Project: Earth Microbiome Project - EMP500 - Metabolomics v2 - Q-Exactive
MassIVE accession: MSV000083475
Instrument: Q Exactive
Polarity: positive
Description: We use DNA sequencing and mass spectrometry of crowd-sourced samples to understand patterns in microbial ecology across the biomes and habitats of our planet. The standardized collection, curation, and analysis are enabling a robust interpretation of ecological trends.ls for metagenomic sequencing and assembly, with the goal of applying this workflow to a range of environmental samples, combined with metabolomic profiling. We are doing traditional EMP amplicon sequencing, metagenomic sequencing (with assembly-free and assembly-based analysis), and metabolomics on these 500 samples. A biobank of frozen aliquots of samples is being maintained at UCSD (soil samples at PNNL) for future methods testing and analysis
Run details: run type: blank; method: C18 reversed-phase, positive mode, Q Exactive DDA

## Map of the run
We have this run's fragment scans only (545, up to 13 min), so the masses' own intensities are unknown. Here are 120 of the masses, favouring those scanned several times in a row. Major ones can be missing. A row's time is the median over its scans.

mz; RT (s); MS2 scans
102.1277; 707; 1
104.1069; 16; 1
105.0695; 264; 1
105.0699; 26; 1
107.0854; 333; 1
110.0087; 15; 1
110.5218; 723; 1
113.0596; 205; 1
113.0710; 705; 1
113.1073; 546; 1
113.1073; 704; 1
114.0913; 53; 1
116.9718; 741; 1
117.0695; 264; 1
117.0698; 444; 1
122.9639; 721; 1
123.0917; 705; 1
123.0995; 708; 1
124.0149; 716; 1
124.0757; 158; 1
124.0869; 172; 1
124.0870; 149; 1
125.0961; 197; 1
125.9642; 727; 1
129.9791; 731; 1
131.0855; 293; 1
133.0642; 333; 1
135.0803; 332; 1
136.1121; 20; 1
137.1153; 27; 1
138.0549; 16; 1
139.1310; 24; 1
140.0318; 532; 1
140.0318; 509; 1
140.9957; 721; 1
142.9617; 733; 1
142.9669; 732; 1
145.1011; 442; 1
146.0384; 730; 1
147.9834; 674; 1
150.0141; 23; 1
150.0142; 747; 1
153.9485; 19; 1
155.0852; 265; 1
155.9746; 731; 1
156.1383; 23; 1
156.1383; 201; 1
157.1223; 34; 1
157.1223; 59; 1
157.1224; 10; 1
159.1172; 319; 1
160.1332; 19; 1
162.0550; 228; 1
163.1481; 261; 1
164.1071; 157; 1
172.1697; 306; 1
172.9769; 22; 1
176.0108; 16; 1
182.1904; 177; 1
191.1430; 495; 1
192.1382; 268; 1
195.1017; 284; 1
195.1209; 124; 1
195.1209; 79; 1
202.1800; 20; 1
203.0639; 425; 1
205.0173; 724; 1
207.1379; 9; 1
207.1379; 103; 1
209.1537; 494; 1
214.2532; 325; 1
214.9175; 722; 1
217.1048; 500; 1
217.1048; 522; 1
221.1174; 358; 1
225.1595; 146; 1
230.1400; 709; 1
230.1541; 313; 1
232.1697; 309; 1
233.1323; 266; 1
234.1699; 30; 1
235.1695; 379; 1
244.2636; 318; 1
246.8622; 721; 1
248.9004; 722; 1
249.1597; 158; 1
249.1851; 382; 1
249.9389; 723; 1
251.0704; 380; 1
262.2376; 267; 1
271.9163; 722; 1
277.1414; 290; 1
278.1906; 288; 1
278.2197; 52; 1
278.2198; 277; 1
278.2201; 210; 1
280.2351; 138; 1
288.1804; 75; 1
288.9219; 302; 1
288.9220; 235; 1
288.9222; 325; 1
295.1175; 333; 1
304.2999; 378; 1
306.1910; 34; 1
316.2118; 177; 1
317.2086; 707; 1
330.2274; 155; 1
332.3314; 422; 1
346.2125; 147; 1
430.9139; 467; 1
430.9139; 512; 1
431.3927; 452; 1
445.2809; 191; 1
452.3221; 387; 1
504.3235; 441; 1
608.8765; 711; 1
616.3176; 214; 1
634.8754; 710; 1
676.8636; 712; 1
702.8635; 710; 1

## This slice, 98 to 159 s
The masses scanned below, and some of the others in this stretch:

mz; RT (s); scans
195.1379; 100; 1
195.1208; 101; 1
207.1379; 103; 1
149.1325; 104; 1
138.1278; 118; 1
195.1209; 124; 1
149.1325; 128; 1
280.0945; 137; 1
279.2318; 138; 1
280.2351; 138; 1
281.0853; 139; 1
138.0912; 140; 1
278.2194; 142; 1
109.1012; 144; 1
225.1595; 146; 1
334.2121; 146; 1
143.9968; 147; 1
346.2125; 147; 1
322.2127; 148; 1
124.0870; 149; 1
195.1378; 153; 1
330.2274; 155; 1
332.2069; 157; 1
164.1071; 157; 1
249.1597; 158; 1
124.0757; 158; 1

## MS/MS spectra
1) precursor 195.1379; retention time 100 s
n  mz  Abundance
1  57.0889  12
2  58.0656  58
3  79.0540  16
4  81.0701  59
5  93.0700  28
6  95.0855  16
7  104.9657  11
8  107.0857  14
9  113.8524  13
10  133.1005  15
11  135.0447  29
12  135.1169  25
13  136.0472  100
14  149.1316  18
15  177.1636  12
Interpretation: The ion is C12H19O2+.

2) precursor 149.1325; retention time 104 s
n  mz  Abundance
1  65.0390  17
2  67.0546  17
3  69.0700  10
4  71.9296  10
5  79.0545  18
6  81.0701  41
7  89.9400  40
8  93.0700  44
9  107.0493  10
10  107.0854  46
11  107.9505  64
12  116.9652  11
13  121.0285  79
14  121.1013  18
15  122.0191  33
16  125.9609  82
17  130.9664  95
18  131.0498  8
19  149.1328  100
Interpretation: The ion is C11H17+.

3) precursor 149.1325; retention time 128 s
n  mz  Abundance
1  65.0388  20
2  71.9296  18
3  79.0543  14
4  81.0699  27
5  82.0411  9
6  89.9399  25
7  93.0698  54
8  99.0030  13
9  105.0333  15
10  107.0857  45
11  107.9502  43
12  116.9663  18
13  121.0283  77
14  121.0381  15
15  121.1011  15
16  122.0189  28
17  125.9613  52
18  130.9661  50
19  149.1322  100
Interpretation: The ion is C11H17+.

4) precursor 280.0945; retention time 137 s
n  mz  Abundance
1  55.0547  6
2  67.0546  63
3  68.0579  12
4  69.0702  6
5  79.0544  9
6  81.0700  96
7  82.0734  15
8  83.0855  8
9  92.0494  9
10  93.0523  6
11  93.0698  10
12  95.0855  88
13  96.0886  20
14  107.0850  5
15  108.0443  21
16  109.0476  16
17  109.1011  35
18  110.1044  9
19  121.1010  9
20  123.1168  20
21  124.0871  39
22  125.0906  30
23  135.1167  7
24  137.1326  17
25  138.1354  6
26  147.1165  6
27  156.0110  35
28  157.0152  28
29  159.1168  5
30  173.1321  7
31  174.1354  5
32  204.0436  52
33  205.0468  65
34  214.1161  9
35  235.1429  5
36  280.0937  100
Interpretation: Tentatively tolmetin, Cc1ccc(C(=O)c2ccc(CC(=O)O)n2C)cc1 (C15H15NO3, [M+Na]+).

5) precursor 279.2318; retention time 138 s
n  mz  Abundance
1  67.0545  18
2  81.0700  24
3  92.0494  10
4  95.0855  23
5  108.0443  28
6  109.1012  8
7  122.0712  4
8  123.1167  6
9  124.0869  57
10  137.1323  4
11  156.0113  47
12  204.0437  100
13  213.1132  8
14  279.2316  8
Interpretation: The ion is C18H31O2+. This scan alone may not settle the call.

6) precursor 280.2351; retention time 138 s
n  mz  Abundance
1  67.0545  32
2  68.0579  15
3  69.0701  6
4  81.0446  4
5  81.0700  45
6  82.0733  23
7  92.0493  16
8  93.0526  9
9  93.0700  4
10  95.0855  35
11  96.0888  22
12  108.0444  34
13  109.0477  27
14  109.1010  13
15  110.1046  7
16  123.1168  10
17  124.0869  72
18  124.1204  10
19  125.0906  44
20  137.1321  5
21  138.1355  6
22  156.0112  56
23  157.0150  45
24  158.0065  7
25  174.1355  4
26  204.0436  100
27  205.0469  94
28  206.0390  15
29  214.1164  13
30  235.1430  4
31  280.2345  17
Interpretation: Best ion formula, uncertain: C18H31O2+. The selected precursor is its M+1 isotope peak.

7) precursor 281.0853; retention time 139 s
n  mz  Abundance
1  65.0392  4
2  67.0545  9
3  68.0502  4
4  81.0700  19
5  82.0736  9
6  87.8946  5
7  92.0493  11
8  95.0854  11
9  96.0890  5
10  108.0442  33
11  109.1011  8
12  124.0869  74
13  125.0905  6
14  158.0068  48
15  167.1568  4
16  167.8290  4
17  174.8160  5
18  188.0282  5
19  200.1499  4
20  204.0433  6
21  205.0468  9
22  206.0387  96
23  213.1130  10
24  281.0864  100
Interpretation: Low-mass fragments fit 124.0869 C6H10N3+, 109.1011 C8H13+, 95.0854 C7H11+, 81.0700 C6H9+, 67.0545 C5H7+.

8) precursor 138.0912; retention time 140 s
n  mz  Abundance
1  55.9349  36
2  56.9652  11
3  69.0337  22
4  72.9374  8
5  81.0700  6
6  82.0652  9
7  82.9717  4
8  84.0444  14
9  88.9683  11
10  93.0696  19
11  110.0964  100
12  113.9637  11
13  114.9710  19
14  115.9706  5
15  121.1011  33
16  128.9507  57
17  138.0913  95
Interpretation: The ion is C8H12NO+.

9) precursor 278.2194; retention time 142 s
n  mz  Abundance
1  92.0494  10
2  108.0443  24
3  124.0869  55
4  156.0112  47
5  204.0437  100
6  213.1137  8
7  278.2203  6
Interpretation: Best ion formula, uncertain: C18H29O2+. The selected precursor is its M+1 isotope peak.

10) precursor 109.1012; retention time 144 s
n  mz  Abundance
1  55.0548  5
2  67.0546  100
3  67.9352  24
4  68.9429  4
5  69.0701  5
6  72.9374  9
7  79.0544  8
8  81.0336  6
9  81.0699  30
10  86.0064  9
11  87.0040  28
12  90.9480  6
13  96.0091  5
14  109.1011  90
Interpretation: The ion is C8H13+. This scan alone may not settle the call. (p = 0.98).
Annotated peaks:
  55.0548 = C4H7+ (loss of C4H6)
  67.0546 = C5H7+ (loss of C3H6)
  69.0701 = C5H9+ (loss of C3H4)
  79.0544 = C6H7+ (loss of C2H6)
  81.0699 = C6H9+ (loss of C2H4)
  109.1011 = C8H13+ (precursor)

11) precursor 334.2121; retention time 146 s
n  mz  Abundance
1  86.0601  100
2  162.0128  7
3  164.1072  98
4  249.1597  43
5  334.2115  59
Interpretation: Likely formula C18H27N3O3 ([M+H]+, ion C18H28N3O3+). (p = 0.82).
Annotated peaks:
  86.0601 = C4H8NO+
  164.1072 = C10H14NO+
  249.1597 = C14H21N2O2+ (loss of C4H7NO)
  334.2115 = C18H28N3O3+ (precursor)

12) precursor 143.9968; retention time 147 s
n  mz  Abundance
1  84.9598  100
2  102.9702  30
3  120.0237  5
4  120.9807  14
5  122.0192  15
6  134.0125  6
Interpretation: Reads as inorganic or metal-containing ion. (p = 0.80)

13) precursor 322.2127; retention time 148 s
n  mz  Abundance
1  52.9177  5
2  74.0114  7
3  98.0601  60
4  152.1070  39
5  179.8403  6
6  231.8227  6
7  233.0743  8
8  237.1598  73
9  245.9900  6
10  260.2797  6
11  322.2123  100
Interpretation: Likely formula C17H27N3O3 ([M+H]+, ion C17H28N3O3+). (p = 0.71).
Annotated peaks:
  98.0601 = C5H8NO+
  152.1070 = C9H14NO+
  237.1598 = C13H21N2O2+ (loss of C4H7NO)
  322.2123 = C17H28N3O3+ (precursor)

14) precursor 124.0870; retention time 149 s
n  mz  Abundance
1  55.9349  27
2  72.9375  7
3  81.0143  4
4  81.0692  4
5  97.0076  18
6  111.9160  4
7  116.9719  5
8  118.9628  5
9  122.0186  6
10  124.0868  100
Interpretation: The ion is C6H10N3+. This scan alone may not settle the call.

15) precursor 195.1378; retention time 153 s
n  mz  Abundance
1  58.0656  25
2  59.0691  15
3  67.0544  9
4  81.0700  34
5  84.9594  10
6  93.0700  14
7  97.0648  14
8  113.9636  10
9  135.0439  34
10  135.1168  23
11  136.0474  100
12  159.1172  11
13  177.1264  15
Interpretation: The ion is C12H19O2+.

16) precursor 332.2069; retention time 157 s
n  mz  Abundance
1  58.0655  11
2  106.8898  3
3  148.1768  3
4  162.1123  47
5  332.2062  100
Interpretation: Best ion formula, uncertain: C16H30NO6+. (p = 0.59).
Annotated peaks:
  58.0655 = C3H8N+
  162.1123 = C7H16NO3+
  332.2062 = C16H30NO6+ (precursor)

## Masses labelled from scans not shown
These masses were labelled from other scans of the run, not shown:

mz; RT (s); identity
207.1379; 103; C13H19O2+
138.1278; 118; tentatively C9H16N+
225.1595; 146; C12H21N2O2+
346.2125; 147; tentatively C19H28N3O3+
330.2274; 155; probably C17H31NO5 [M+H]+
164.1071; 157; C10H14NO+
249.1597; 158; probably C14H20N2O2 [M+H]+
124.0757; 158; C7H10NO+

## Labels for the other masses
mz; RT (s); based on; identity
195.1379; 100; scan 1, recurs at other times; probably C12H19O2+ (perhaps background, or a peak's tail)
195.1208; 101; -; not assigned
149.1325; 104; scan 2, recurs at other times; probably C11H17+ (perhaps background, or a peak's tail)
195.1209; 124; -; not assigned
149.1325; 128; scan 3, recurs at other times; probably C11H17+ (perhaps background, or a peak's tail)
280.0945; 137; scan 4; tentatively tolmetin, C15H15NO3 [M+Na]+
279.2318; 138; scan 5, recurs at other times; probably C18H31O2+ (perhaps background, or a peak's tail)
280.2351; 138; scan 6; perhaps an isotope peak of C18H31O2+
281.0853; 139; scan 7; not assigned
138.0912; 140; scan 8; probably C8H12NO+
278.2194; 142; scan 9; perhaps an isotope peak of C18H29O2+
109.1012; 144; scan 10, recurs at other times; probably C8H13+ (perhaps background, or a peak's tail)
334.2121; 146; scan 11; probably C18H27N3O3 [M+H]+
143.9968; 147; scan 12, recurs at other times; probably an inorganic or metal-containing ion (perhaps background, or a peak's tail)
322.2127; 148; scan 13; probably C17H27N3O3 [M+H]+
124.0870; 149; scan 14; probably C6H10N3+
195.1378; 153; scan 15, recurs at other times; probably C12H19O2+ (perhaps background, or a peak's tail)
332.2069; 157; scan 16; tentatively C16H30NO6+